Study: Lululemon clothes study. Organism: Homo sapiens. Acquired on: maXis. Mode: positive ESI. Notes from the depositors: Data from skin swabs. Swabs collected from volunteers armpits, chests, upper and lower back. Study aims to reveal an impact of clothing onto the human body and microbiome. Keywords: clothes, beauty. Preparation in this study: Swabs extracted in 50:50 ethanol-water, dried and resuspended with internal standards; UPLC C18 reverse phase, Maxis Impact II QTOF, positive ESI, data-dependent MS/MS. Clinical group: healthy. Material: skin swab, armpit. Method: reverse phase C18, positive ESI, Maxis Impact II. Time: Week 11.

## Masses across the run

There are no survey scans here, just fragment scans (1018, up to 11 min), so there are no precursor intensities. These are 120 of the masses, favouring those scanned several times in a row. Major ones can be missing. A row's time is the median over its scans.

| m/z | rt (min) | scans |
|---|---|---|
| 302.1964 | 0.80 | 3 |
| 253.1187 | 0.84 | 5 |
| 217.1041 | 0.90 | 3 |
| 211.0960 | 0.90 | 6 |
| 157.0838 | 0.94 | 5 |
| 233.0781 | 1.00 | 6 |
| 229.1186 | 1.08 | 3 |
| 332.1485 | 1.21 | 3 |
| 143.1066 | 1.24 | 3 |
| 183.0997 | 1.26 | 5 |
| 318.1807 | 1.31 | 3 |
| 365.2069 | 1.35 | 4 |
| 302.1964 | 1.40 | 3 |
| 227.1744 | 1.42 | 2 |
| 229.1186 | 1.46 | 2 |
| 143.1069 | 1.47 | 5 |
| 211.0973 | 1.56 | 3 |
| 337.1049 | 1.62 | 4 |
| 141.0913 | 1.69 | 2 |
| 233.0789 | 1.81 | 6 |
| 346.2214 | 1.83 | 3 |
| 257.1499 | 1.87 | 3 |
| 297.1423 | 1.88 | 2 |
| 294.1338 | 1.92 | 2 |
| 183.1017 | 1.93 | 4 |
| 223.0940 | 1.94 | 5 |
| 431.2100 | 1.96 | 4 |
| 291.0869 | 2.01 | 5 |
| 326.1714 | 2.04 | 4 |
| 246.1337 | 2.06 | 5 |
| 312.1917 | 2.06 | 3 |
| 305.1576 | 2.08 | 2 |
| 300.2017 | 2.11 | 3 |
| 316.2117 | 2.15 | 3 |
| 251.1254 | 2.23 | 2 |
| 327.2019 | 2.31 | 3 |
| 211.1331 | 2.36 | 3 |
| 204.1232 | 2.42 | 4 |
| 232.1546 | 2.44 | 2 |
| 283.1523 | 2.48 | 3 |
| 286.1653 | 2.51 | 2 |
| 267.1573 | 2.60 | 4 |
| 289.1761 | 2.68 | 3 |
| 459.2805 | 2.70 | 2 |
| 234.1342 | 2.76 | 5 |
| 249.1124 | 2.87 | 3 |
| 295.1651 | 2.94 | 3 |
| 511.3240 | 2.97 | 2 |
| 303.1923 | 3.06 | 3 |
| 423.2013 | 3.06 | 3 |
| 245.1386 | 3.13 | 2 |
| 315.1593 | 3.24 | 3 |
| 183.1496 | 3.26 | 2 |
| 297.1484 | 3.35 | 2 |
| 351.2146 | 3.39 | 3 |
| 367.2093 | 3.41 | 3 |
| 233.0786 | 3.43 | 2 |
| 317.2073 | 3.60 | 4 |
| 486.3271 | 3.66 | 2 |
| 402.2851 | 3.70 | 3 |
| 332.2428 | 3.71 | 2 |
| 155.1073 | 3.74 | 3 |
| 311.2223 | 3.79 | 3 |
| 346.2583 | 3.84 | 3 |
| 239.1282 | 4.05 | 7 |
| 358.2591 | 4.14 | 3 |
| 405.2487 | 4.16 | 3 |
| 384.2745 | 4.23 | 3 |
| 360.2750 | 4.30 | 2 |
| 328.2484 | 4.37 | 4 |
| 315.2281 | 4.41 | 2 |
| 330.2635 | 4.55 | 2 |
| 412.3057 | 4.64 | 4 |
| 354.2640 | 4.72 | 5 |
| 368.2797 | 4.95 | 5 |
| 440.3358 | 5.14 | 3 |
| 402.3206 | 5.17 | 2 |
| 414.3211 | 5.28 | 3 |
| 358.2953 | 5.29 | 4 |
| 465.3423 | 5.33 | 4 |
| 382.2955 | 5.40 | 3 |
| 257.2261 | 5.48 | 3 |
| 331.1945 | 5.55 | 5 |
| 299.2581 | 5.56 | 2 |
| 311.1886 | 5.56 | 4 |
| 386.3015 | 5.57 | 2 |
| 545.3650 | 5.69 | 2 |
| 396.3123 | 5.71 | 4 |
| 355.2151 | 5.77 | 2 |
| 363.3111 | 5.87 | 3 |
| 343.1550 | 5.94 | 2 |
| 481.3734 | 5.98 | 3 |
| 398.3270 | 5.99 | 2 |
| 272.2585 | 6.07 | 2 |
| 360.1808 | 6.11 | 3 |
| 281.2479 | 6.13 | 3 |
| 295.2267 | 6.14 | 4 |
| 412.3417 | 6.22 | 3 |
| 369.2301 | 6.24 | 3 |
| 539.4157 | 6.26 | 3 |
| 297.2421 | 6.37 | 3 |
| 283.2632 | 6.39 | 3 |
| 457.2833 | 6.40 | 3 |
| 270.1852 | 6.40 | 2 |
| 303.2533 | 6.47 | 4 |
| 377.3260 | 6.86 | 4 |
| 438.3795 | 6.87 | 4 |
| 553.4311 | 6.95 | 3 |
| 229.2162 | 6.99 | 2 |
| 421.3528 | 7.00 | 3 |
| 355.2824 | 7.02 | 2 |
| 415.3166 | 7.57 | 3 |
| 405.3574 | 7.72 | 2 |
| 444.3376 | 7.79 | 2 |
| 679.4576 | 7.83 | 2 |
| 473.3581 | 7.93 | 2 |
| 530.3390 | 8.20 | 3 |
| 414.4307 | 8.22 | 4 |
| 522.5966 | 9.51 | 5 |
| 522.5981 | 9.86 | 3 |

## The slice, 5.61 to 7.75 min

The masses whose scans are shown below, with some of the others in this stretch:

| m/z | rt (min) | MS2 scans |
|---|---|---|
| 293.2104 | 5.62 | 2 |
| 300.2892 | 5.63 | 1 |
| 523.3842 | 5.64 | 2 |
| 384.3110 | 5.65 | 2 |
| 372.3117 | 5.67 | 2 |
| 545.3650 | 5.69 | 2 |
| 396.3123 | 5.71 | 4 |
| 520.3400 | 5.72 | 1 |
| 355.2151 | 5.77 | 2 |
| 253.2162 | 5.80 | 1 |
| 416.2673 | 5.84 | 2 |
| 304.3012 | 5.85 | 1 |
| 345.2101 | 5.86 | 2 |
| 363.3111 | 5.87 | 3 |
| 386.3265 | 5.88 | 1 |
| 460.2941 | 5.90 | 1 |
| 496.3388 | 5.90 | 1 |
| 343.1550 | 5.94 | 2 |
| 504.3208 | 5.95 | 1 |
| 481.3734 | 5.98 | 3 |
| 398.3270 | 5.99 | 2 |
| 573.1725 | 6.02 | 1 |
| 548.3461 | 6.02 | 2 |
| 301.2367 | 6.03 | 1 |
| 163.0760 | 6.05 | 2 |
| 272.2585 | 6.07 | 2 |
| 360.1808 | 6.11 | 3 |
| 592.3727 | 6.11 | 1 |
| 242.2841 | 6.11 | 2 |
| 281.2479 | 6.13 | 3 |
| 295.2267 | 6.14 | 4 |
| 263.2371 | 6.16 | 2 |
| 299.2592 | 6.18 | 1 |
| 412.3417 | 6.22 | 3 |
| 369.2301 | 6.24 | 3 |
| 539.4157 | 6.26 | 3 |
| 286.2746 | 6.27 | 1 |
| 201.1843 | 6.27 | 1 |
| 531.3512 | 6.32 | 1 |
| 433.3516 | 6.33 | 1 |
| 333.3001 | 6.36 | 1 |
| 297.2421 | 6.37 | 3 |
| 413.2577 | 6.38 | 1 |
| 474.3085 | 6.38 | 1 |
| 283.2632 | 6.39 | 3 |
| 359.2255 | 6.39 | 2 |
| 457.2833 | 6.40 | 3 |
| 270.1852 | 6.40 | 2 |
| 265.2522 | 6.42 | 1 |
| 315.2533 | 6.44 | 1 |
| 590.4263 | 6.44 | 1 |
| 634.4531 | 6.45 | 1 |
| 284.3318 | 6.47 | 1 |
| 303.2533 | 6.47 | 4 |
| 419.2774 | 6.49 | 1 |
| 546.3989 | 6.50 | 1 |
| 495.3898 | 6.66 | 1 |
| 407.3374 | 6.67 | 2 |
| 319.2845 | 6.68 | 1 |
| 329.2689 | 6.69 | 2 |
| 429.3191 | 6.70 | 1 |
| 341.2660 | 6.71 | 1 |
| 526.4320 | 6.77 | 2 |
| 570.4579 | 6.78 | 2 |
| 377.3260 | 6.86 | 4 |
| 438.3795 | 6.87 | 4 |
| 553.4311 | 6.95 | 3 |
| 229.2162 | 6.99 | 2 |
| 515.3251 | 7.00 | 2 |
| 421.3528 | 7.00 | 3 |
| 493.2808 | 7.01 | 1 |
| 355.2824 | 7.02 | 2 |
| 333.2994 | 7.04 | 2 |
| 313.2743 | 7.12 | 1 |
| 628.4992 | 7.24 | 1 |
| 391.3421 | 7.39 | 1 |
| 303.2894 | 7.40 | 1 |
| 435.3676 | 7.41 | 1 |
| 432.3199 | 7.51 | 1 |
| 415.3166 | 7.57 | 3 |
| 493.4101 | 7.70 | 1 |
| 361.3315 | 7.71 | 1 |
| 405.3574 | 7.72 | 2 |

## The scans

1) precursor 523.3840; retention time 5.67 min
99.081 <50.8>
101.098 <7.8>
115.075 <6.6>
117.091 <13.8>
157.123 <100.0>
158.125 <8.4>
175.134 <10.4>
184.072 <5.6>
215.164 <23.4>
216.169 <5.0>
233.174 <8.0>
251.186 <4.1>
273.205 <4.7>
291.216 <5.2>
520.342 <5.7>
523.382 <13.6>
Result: Ion C27H55O9+, likely [M+H]+ of C27H54O9; structure open. Estimated probability 0.95.
Possible structures for C27H54O9 [M+H]+ (probability): 0.14 C=CCOCC(C)OCC(C)OCC(C)OCC(C)OCC(C)OCC(C)OCC(C)OCC(C)O (in silico); 0.04 C=CCOC(C)COC(C)COC(C)COC(C)COC(C)COC(C)COC(C)COC(C)CO (in silico); 0.82 none of these
Annotated peaks: m/z 99.081 C6H11O+; m/z 115.075 C6H11O2+; m/z 117.091 C6H13O2+; m/z 157.123 C9H17O2+; m/z 175.134 C9H19O3+; m/z 215.164 C12H23O3+; m/z 233.174 C12H25O4+; m/z 251.186 C12H27O5+; m/z 273.205 C15H29O4+; m/z 291.216 C15H31O5+; m/z 523.382 precursor

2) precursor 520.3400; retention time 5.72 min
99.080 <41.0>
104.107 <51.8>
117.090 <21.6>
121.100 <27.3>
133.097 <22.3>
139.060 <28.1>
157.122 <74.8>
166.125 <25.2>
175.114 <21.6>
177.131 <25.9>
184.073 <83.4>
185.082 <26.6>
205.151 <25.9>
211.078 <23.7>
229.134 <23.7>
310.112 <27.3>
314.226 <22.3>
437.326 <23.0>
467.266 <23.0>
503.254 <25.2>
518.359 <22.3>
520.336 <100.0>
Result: LPC 18:2, C26H50NO7P, [M+H]+; lysophosphatidylcholine by its class-specific fragments.
Annotated peaks: m/z 99.080 C6H11O+; m/z 104.107 C5H14NO+; m/z 117.090 C6H13O2+; m/z 121.100 C9H13+; m/z 157.122 C9H17O2+; m/z 184.073 C5H15NO4P+; m/z 185.082 C9H13O4+; m/z 211.078 C14H11O2+; m/z 520.336 precursor

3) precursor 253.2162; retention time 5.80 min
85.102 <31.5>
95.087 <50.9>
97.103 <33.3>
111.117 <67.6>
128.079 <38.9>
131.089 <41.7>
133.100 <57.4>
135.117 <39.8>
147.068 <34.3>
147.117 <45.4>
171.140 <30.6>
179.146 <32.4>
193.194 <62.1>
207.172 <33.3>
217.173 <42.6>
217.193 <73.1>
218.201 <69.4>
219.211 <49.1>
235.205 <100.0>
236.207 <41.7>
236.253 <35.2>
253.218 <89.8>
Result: Ion formula C16H29O2+; adduct and structure open. Estimated probability 0.92.
Annotated peaks: m/z 85.102 C6H13+; m/z 95.087 C7H11+; m/z 111.117 C8H15+; m/z 133.100 C10H13+; m/z 135.117 C10H15+; m/z 171.140 C10H19O2+ (C6H10 lost); m/z 193.194 C14H25+ (C2H4O2 lost); m/z 217.193 C16H25+ (2 H2O lost); m/z 235.205 C16H27O+ (H2O lost); m/z 253.218 precursor

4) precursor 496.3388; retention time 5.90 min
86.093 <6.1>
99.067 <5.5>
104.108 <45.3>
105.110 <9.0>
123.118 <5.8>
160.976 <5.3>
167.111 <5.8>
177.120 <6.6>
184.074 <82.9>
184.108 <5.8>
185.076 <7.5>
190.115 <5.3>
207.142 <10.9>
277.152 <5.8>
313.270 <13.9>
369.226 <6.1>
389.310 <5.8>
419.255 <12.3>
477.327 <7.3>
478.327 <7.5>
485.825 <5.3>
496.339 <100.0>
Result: LPC 16:0, C24H50NO7P, [M+H]+; lysophosphatidylcholine by its class-specific fragments.
Annotated peaks: m/z 104.108 C5H14NO+; m/z 123.118 C9H15+; m/z 184.108 C6H19NO3P+; m/z 313.270 C19H37O3+; m/z 419.255 C21H40O6P+; m/z 478.327 C24H49NO6P+ (H2O lost); m/z 496.339 precursor

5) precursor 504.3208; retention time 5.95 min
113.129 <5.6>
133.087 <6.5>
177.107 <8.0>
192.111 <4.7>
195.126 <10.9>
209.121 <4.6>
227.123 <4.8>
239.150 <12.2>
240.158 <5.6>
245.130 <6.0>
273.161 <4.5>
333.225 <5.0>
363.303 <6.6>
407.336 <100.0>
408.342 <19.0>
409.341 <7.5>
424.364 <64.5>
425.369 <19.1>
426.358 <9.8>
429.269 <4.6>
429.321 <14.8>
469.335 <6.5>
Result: [M+NH4]+ of C22H46O9S; a weak lead is C12-alkyl-5-ethoxy-sulfate, CCCCCCCCCCCCOCCOCCOCCOCCOCCOS(=O)(=O)O or something close to it. Estimated probability 0.58.
Annotated peaks: m/z 133.087 C6H13O3+; m/z 209.121 C9H21O3S+; m/z 239.150 C10H23O6+; m/z 240.158 C13H22NO3+; m/z 407.336 C22H47O6+ (H3NO3S lost)

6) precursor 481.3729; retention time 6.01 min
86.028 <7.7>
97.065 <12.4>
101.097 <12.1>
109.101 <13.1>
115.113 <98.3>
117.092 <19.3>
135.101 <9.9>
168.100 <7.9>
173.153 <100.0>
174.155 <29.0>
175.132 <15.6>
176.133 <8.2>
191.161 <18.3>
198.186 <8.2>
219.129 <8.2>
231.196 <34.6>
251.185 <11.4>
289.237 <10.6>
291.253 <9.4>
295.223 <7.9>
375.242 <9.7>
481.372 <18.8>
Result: Ion C25H53O8+, likely [M+H]+ of C25H52O8; structure open. Estimated probability 0.92. Class: Organooxygen compounds.
Possible structures for C25H52O8 [M+H]+ (probability): 0.15 CCCCOCC(C)OCC(C)OCC(C)OCC(C)OCC(C)OCC(C)OCC(C)O; 0.15 CC(C)COC(C)COC(C)COC(C)COC(C)COC(C)COC(C)COC(C)CO; 0.06 CCCCOC(C)COC(C)COC(C)COC(C)COC(C)COC(C)COC(C)CO; 0.04 CCC(C)OCC(C)OCC(C)OCC(C)OCC(C)OCC(C)OCC(C)OCC(C)O; 0.60 none of these
Annotated peaks: m/z 97.065 C6H9O+; m/z 101.097 C6H13O+; m/z 109.101 C8H13+; m/z 115.113 C7H15O+; m/z 117.092 C6H13O2+; m/z 135.101 C6H15O3+; m/z 173.153 C10H21O2+; m/z 175.132 C9H19O3+; m/z 231.196 C13H27O3+; m/z 251.185 C12H27O5+; m/z 289.237 C16H33O4+; m/z 291.253 C16H35O4+; m/z 481.372 precursor

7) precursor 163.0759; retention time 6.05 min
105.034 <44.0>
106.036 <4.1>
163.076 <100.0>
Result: Ion formula C10H11O2+; adduct and structure open. Estimated probability 1.00.
Possible structures (probability): 0.37 Allyl benzoate, C=CCOC(=O)c1ccccc1 as [M+H]+; 0.11 Benzoylacetone, CC(=O)CC(=O)c1ccccc1 as [M+H]+; 0.06 3-hydroxypropyl benzoate, O=C(OCCCO)c1ccccc1 as [M+H-H2O]+; 0.46 none of these
Annotated peaks: m/z 105.034 C7H5O+ (C3H6O lost); m/z 163.076 precursor

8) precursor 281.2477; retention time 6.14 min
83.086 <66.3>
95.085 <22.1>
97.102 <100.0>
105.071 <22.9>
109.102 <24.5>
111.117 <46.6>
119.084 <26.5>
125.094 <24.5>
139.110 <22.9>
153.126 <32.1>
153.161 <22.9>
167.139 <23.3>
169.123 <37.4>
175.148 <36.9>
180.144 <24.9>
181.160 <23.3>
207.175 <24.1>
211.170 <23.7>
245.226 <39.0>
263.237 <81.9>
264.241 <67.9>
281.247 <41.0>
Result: Ion formula C18H33O2+; adduct and structure open. Estimated probability 0.99.
Annotated peaks: m/z 83.086 C6H11+; m/z 95.085 C7H11+; m/z 97.102 C7H13+; m/z 105.071 C8H9+; m/z 109.102 C8H13+; m/z 111.117 C8H15+; m/z 119.084 C9H11+; m/z 153.126 C10H17O+; m/z 169.123 C10H17O2+; m/z 181.160 C12H21O+; m/z 207.175 C14H23O+ (C4H10O lost); m/z 211.170 C13H23O2+ (C5H10 lost); m/z 245.226 C18H29+ (2 H2O lost); m/z 263.237 C18H31O+ (H2O lost); m/z 281.247 precursor

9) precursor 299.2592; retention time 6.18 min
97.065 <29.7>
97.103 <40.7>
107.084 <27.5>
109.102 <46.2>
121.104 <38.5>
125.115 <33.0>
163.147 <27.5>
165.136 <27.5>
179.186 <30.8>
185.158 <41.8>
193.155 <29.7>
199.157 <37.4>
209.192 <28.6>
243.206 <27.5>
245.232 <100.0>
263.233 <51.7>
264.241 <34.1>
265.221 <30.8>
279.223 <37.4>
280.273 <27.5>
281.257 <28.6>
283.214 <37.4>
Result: Ion formula probably C18H35O3+.

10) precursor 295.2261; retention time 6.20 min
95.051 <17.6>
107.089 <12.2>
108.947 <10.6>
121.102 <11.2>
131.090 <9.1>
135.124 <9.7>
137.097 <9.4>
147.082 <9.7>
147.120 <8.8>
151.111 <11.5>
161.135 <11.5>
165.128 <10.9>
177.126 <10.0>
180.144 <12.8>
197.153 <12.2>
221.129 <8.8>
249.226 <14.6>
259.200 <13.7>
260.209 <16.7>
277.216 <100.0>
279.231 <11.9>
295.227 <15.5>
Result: Ion formula C18H31O3+; adduct and structure open. Estimated probability 0.99.
Annotated peaks: m/z 121.102 C9H13+; m/z 137.097 C9H13O+; m/z 147.082 C10H11O+; m/z 151.111 C10H15O+; m/z 165.128 C11H17O+; m/z 177.126 C12H17O+; m/z 197.153 C12H21O2+ (C6H10O lost); m/z 277.216 C18H29O2+ (H2O lost)

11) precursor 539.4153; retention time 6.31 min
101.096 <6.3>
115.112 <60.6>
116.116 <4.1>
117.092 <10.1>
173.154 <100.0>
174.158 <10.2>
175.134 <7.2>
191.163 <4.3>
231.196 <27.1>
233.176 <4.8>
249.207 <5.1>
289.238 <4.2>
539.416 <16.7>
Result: Ion formula C28H59O9+; adduct and structure open. Estimated probability 1.00.
Annotated peaks: m/z 101.096 C6H13O+; m/z 115.112 C7H15O+; m/z 117.092 C6H13O2+; m/z 173.154 C10H21O2+; m/z 175.134 C9H19O3+; m/z 191.163 C10H23O3+; m/z 231.196 C13H27O3+; m/z 233.176 C12H25O4+; m/z 249.207 C13H29O4+; m/z 289.238 C16H33O4+; m/z 539.416 precursor

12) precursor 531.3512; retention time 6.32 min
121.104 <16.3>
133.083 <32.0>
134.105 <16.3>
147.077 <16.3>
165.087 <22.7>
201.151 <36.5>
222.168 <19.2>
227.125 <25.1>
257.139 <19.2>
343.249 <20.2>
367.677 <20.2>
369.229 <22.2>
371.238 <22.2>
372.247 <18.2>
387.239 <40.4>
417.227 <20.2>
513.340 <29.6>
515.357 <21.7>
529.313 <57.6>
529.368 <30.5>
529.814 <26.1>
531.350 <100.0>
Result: Mass differences fit H2O to 513.340.

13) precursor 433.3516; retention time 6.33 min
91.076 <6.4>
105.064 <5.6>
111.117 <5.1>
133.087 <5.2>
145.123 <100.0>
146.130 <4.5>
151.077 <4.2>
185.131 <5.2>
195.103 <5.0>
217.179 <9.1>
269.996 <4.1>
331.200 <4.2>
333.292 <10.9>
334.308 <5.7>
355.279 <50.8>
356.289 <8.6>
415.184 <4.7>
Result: Ion formula probably C24H49O6+. Estimated probability 0.58.
Annotated peaks: m/z 91.076 C4H11O2+; m/z 111.117 C8H15+; m/z 145.123 C8H17O2+; m/z 151.077 C9H11O2+; m/z 185.131 C14H17+; m/z 195.103 C11H15O3+; m/z 217.179 C12H25O3+

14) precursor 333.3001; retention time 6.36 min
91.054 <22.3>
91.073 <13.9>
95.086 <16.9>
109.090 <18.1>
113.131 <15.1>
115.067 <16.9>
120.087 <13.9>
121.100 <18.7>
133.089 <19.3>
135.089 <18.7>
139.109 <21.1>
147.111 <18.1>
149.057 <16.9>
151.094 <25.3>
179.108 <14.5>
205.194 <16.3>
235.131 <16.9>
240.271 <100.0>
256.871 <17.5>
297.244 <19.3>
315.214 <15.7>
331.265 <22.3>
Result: Fragments with one fitting formula: 113.131 C8H17+, 95.086 C7H11+.

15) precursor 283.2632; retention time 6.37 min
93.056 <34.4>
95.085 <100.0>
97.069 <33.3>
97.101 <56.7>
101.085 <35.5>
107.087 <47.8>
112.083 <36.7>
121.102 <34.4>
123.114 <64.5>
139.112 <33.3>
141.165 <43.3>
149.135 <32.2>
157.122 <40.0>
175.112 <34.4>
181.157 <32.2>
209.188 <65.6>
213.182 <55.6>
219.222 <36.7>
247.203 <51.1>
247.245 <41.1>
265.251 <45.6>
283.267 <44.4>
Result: Ion formula C18H35O2+; adduct and structure open. Some main peaks are unassigned, so the spectrum may be mixed.

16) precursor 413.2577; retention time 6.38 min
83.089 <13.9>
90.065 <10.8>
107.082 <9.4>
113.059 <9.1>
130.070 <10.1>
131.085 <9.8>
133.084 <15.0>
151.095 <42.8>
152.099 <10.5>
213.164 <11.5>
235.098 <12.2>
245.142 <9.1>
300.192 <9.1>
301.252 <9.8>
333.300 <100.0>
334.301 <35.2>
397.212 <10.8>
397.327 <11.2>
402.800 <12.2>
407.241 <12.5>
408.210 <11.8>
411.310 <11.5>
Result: Ion formula C19H41O7S+; adduct and structure open. A better scan would help confirm this. Some main peaks are unassigned, so the spectrum may be mixed.

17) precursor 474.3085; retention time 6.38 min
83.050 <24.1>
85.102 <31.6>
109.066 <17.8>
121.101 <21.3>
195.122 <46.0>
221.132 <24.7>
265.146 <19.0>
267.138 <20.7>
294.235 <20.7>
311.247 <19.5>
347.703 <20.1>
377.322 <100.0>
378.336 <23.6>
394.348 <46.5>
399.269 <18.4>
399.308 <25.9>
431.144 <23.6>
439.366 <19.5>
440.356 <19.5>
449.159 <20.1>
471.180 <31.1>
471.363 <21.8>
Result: Fragments with one fitting formula: 85.102 C6H13+.

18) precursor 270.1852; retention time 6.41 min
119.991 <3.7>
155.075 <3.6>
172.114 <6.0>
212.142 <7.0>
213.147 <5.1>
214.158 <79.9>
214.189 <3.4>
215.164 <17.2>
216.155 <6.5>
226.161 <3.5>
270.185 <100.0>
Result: Ion formula probably C18H24NO+. A better scan would help confirm this. Estimated probability 0.85.
Possible structures for C18H25NO2 [M+H-H2O]+ (probability): 0.18 Allylprodine, C=CCC1CN(C)CCC1(OC(=O)CC)c1ccccc1; 0.82 none of these
Annotated peaks: m/z 172.114 C12H14N+ (C6H10O lost); m/z 212.142 C15H18N+ (C3H6O lost); m/z 214.158 C15H20N+ (C3H4O lost); m/z 226.161 C16H20N+ (C2H4O lost); m/z 270.185 precursor

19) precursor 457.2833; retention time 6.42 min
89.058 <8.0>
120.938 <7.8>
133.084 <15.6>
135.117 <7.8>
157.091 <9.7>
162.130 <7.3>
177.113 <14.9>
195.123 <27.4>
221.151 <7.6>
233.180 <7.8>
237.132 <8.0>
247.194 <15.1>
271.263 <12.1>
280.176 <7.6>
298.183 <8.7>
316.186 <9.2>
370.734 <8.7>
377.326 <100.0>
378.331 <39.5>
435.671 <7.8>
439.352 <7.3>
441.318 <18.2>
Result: Likely CCCCCCCCCCCCCOCCOCCOCCOCCOS(=O)(=O)O or a close isomer (C21H44O8S, [M+H]+). Estimated probability 0.72.
Annotated peaks: m/z 89.058 C4H9O2+; m/z 133.084 C6H13O3+; m/z 135.117 C10H15+; m/z 177.113 C8H17O4+; m/z 195.123 C8H19O5+; m/z 221.151 C14H21O2+; m/z 271.263 C17H35O2+; m/z 377.326 C21H45O5+ (SO3 lost)

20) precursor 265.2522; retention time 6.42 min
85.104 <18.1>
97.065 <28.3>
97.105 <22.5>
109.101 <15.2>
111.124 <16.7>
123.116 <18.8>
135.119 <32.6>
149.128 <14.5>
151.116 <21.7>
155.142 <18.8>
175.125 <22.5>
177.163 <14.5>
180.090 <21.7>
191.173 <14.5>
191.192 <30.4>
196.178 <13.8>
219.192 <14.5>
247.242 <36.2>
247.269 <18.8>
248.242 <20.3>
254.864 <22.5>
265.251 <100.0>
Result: Ion formula probably C18H33O+. Some main peaks are unassigned, so the spectrum may be mixed.

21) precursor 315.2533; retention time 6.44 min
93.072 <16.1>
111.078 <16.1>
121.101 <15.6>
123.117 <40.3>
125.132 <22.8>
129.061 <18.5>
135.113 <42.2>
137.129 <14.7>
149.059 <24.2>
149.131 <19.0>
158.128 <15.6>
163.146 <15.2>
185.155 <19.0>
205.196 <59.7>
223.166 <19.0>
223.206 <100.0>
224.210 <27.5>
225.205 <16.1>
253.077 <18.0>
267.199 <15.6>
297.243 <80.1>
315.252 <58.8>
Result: Ion C18H35O4+, likely [M+H]+ of C18H34O4; structure open.

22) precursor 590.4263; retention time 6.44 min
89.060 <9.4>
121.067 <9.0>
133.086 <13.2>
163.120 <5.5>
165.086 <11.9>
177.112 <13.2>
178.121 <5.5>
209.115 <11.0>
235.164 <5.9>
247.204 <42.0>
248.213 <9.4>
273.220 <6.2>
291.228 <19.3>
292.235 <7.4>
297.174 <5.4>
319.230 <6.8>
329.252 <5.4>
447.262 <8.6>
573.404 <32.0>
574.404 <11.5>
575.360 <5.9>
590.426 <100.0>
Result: Likely CCCCCCCCCc1ccc(OCCOCCOCCOCCOCCOCCOCCOCCO)cc1 (C31H56O9, [M+NH4]+). Estimated probability 0.71.
Possible structures for C31H56O9 [M+NH4]+ (probability): 0.71 CCCCCCCCCc1ccc(OCCOCCOCCOCCOCCOCCOCCOCCO)cc1; 0.29 none of these
Annotated peaks: m/z 121.067 C8H9O+; m/z 209.115 C12H17O3+; m/z 247.204 C17H27O+; m/z 273.220 C19H29O+; m/z 447.262 C22H39O9+; m/z 573.404 C31H57O9+ (NH3 lost); m/z 590.426 precursor

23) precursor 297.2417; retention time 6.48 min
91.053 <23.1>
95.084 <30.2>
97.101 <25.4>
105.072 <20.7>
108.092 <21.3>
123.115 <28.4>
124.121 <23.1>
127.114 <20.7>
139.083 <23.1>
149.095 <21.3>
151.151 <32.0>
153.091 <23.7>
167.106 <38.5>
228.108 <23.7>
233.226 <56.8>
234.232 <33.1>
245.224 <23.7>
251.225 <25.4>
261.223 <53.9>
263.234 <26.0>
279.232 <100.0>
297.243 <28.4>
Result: Ion formula C18H33O3+; adduct and structure open. Estimated probability 0.98.
Annotated peaks: m/z 91.053 C7H7+; m/z 95.084 C7H11+; m/z 97.101 C7H13+; m/z 123.115 C9H15+; m/z 149.095 C10H13O+; m/z 153.091 C9H13O2+; m/z 167.106 C10H15O2+; m/z 233.226 C17H29+ (CH2O2 + H2O lost); m/z 261.223 C18H29O+ (2 H2O lost); m/z 279.232 C18H31O2+ (H2O lost); m/z 297.243 precursor

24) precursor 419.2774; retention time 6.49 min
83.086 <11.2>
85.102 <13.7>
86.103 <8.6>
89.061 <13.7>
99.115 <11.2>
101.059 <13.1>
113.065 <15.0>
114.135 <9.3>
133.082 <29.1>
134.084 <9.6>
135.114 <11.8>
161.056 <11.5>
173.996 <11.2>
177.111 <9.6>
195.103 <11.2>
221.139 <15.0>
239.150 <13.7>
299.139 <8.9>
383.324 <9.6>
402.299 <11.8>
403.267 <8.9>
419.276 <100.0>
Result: Ion formula probably C20H39N2O7+. Another ion of the same compound would help confirm this. Estimated probability 0.51.
Annotated peaks: m/z 83.086 C6H11+; m/z 85.102 C6H13+; m/z 89.061 C4H9O2+; m/z 99.115 C7H15+; m/z 101.059 C5H9O2+; m/z 135.114 C5H15N2O2+; m/z 161.056 C5H9N2O4+; m/z 177.111 C8H17O4+; m/z 195.103 C11H15O3+; m/z 221.139 C10H21O5+; m/z 239.150 C10H23O6+; m/z 419.276 precursor

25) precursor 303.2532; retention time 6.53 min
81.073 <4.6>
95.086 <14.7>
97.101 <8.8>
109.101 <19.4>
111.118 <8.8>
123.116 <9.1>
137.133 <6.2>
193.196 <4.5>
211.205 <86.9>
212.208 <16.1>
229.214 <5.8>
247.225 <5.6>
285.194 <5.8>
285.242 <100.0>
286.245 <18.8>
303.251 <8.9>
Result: Lipid MG 14:0 (C17H34O4, [M+H]+), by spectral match.
Annotated peaks: m/z 95.086 C7H11+; m/z 97.101 C7H13+; m/z 109.101 C8H13+; m/z 111.118 C8H15+; m/z 123.116 C9H15+; m/z 137.133 C10H17+; m/z 193.196 C14H25+; m/z 211.205 C14H27O+ (C3H8O3 lost); m/z 229.214 C14H29O2+ (C3H6O2 lost); m/z 247.225 C14H31O3+ (C3H4O lost); m/z 285.242 C17H33O3+ (H2O lost); m/z 303.251 precursor

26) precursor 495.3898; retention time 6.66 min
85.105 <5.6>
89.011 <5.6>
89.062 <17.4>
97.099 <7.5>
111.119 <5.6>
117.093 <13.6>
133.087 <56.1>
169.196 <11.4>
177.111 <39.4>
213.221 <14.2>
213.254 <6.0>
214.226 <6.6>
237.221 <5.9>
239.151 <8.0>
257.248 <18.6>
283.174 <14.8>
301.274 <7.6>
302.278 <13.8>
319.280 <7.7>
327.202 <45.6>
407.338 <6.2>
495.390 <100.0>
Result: Ion C26H55O8+, likely [M+H]+ of C26H54O8; structure open. Estimated probability 0.92.
Possible structures for C26H54O8 [M+H]+ (probability): 0.48 Dodecylheptaglycol, CCCCCCCCCCCCOCCOCCOCCOCCOCCOCCOCCO; 0.52 none of these
Annotated peaks: m/z 111.119 C8H15+; m/z 117.093 C6H13O2+; m/z 133.087 C6H13O3+; m/z 169.196 C12H25+; m/z 177.111 C8H17O4+; m/z 213.221 C14H29O+; m/z 237.221 C16H29O+; m/z 239.151 C10H23O6+; m/z 257.248 C16H33O2+; m/z 283.174 C12H27O7+; m/z 301.274 C18H37O3+; m/z 327.202 C14H31O8+; m/z 407.338 C22H47O6+ (C4H8O2 lost); m/z 495.390 precursor

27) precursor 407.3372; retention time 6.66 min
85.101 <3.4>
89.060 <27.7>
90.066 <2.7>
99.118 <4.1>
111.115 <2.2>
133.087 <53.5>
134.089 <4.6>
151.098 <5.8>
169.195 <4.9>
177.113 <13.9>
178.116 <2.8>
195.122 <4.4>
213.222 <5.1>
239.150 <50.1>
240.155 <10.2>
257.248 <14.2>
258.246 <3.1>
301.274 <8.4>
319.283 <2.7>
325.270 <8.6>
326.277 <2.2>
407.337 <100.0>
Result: Level 3: C22H46O6 | [M+H]+ | Laureth-5 or isomer | CCCCCCCCCCCCOCCOCCOCCOCCOCCO Chain, branch and double-bond positions are not determined.
Annotated peaks: m/z 85.101 C6H13+; m/z 99.118 C7H15+; m/z 151.098 C6H15O4+; m/z 169.195 C12H25+; m/z 195.122 C8H19O5+; m/z 239.150 C10H23O6+; m/z 407.337 precursor

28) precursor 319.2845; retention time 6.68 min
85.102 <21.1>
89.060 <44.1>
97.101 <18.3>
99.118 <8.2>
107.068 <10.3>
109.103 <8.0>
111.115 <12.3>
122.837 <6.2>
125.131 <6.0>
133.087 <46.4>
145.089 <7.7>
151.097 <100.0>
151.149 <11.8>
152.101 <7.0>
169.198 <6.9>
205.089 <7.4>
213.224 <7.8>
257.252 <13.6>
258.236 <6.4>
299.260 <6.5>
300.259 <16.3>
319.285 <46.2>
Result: Ion C18H39O4+, likely [M+H]+ of C18H38O4; structure open. Estimated probability 0.93.
Annotated peaks: m/z 85.102 C6H13+; m/z 97.101 C7H13+; m/z 99.118 C7H15+; m/z 111.115 C8H15+; m/z 125.131 C9H17+; m/z 151.097 C6H15O4+; m/z 151.149 C11H19+; m/z 319.285 precursor

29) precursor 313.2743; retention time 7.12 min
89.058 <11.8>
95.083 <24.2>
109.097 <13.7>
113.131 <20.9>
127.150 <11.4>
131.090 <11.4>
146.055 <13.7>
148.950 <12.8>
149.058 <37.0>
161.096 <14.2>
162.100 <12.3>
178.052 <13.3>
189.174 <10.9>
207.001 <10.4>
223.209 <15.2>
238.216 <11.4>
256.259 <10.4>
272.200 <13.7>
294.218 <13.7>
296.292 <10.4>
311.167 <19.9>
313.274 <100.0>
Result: Ion formula probably C19H37O3+.

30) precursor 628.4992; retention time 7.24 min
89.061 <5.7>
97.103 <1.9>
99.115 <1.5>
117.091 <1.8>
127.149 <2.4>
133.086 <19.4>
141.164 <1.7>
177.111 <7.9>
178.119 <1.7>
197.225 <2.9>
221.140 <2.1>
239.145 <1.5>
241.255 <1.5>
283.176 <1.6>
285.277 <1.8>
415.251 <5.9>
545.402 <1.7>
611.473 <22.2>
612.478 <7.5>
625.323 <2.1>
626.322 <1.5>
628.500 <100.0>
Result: Ion C32H70NO10+, likely [M+NH4]+ of C32H66O10; structure open. Estimated probability 0.96.
Possible structures for C32H66O10 [M+NH4]+ (probability): 0.47 CCCCCCCCCCCCCCOCCOCCOCCOCCOCCOCCOCCOCCOCCO; 0.53 none of these
Annotated peaks: m/z 89.061 C4H9O2+; m/z 97.103 C7H13+; m/z 117.091 C6H13O2+; m/z 127.149 C9H19+; m/z 133.086 C6H13O3+; m/z 141.164 C10H21+; m/z 177.111 C8H17O4+; m/z 197.225 C14H29+; m/z 221.140 C10H21O5+; m/z 239.145 C17H19O+; m/z 241.255 C16H33O+; m/z 283.176 C12H27O7+; m/z 285.277 C18H37O2+; m/z 415.251 C18H39O10+; m/z 611.473 C32H67O10+ (NH3 lost); m/z 628.500 precursor

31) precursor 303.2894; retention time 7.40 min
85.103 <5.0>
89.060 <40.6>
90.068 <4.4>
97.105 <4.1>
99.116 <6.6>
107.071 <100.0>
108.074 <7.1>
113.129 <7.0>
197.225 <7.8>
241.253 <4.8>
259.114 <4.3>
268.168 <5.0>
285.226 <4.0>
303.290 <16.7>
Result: Ion C18H39O3+, likely [M+H]+ of C18H38O3; structure open. Estimated probability 0.96.
Possible structures for C18H38O3 [M+H]+ (probability): 0.52 2-(2-tetradecoxyethoxy)ethanol, CCCCCCCCCCCCCCOCCOCCO; 0.48 none of these
Annotated peaks: m/z 85.103 C6H13+; m/z 99.116 C7H15+; m/z 107.071 C4H11O3+; m/z 197.225 C14H29+; m/z 241.253 C16H33O+ (C2H6O2 lost); m/z 303.290 precursor

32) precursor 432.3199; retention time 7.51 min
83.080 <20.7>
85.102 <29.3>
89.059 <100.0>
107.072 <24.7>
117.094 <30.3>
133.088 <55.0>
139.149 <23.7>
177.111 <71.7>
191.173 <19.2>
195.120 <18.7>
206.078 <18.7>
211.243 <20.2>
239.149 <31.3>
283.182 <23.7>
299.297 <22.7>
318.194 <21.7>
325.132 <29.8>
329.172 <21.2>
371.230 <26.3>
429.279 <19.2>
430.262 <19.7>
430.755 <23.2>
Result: Fragments with one fitting formula: 139.149 C10H19+, 89.059 C4H9O2+, 85.102 C6H13+.

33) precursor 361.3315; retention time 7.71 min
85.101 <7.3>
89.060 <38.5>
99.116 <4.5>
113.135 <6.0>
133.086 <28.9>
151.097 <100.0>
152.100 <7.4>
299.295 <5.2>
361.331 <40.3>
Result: Ion formula C21H45O4+; adduct and structure open. Estimated probability 1.00.
Annotated peaks: m/z 85.101 C6H13+; m/z 99.116 C7H15+; m/z 151.097 C6H15O4+; m/z 299.295 C19H39O2+ (C2H6O2 lost); m/z 361.331 precursor

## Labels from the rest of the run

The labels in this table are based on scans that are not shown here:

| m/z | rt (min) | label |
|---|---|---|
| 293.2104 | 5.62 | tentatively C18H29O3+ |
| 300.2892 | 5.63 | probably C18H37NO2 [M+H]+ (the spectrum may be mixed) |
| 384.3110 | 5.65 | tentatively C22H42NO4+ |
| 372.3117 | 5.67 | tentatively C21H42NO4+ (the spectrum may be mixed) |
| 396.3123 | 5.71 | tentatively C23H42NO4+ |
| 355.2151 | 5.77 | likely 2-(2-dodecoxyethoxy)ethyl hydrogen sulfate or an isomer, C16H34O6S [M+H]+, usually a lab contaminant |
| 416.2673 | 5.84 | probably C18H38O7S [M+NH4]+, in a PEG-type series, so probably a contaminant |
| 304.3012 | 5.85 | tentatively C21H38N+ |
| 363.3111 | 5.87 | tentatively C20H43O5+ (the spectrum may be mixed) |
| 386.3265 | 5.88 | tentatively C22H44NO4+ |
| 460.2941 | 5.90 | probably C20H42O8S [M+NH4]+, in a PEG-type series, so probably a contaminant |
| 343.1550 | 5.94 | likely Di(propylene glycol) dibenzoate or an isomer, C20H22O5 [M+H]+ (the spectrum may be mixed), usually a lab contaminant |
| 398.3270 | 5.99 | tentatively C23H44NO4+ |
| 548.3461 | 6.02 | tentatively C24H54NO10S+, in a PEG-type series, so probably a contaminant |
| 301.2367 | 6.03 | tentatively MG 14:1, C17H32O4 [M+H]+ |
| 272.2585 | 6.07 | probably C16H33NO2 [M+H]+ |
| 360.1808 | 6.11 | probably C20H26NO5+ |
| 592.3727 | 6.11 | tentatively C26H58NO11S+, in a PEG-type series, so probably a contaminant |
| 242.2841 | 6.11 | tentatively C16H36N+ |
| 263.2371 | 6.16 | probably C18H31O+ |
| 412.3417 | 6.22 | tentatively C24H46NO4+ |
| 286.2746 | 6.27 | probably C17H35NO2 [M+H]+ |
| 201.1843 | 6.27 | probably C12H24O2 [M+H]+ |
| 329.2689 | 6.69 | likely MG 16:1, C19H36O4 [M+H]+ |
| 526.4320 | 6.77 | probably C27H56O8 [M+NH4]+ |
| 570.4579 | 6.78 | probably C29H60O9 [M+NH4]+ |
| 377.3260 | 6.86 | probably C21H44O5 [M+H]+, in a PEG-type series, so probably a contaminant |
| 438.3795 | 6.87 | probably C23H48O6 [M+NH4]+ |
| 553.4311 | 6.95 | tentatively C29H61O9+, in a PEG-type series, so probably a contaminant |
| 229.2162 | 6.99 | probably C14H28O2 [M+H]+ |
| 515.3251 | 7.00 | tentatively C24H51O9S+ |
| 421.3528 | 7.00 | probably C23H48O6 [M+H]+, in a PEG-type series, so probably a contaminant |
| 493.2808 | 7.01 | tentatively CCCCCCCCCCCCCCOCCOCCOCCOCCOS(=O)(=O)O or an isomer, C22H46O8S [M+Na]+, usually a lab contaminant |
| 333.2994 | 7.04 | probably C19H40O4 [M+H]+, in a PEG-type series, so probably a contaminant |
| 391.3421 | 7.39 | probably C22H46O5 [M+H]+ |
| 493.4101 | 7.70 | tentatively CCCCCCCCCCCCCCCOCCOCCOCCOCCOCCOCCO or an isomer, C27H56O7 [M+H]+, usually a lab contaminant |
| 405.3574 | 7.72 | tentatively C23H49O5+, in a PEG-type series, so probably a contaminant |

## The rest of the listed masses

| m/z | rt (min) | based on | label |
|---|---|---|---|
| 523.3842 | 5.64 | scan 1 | probably C27H54O9 [M+H]+ |
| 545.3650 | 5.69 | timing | probably [M+Na]+ of the molecule that gives 523.3842 (C27H54O9) |
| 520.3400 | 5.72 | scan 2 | LPC 18:2, C26H50NO7P [M+H]+ |
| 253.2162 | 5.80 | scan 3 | C16H29O2+ |
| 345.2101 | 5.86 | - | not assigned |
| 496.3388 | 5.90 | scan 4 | LPC 16:0, C24H50NO7P [M+H]+ |
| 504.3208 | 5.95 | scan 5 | tentatively C12-alkyl-5-ethoxy-sulfate or an isomer, C22H46O9S [M+NH4]+, usually a lab contaminant |
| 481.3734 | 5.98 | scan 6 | probably C25H52O8 [M+H]+ |
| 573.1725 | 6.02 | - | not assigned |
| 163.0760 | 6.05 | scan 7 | C10H11O2+ |
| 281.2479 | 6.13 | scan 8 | C18H33O2+ |
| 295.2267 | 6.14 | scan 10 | C18H31O3+ |
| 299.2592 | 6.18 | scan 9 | tentatively C18H35O3+ |
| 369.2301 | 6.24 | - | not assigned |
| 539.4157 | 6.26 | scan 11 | C28H59O9+ |
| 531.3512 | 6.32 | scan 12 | not assigned |
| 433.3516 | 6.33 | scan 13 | tentatively C24H49O6+ |
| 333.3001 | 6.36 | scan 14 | not assigned |
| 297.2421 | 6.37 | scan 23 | C18H33O3+ |
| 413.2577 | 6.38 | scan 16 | probably C19H41O7S+ (the spectrum may be mixed) |
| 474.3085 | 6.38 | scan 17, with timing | probably [M+NH4]+ of the molecule that gives 457.2833 (likely CCCCCCCCCCCCCOCCOCCOCCOCCOS(=O)(=O)O or an isomer), usually a lab contaminant |
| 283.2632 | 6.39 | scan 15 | probably C18H35O2+ (the spectrum may be mixed) |
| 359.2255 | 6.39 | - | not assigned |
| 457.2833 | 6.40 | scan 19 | likely CCCCCCCCCCCCCOCCOCCOCCOCCOS(=O)(=O)O or an isomer, C21H44O8S [M+H]+, usually a lab contaminant |
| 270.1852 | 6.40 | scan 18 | tentatively C18H24NO+ |
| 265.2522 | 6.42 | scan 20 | tentatively C18H33O+ (the spectrum may be mixed) |
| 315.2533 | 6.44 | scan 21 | probably C18H34O4 [M+H]+ |
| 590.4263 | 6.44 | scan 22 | likely CCCCCCCCCc1ccc(OCCOCCOCCOCCOCCOCCOCCOCCO)cc1, C31H56O9 [M+NH4]+, usually a lab contaminant |
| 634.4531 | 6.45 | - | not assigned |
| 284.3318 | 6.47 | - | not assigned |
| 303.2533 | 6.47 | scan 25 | putatively MG 14:0, C17H34O4 [M+H]+ |
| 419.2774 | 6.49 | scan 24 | tentatively C20H39N2O7+ |
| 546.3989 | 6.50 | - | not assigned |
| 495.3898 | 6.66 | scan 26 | probably C26H54O8 [M+H]+ |
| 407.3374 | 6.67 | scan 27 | tentatively Laureth-5 or an isomer, C22H46O6 [M+H]+, usually a lab contaminant |
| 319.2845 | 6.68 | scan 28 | probably C18H38O4 [M+H]+ |
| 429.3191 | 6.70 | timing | probably [M+Na]+ of the molecule that gives 407.3374 (tentatively Laureth-5 or an isomer), usually a lab contaminant |
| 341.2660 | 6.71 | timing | probably [M+Na]+ of the molecule that gives 319.2845 (C18H38O4) |
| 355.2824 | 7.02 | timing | probably [M+Na]+ of the molecule that gives 333.2994 (C19H40O4), in a PEG-type series, so probably a contaminant |
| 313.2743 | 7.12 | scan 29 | tentatively C19H37O3+ |
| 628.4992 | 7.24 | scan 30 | probably C32H66O10 [M+NH4]+ |
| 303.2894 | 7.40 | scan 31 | probably C18H38O3 [M+H]+ |
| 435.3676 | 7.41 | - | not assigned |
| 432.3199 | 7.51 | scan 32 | not assigned |
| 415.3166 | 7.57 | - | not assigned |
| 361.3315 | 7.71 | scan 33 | C21H45O4+, in a PEG-type series, so probably a contaminant |

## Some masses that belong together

- At 5.64 min, 2 masses probably come from one molecule, C27H54O9: 523.3842 [M+H]+ and 545.3650 [M+Na]+.
- At 6.40 min, 2 masses probably come from one molecule, likely CCCCCCCCCCCCCOCCOCCOCCOCCOS(=O)(=O)O or an isomer (C21H44O8S), usually a lab contaminant: 457.2833 [M+H]+ and 474.3085 [M+NH4]+.
- At 6.67 min, 2 masses probably come from one molecule, tentatively Laureth-5 or an isomer (C22H46O6), usually a lab contaminant: 407.3374 [M+H]+ and 429.3191 [M+Na]+.
- At 6.68 min, 2 masses probably come from one molecule, C18H38O4: 319.2845 [M+H]+ and 341.2660 [M+Na]+.
- At 7.04 min, 2 masses probably come from one molecule, C19H40O4, in a PEG-type series, so probably a contaminant: 333.2994 [M+H]+ and 355.2824 [M+Na]+.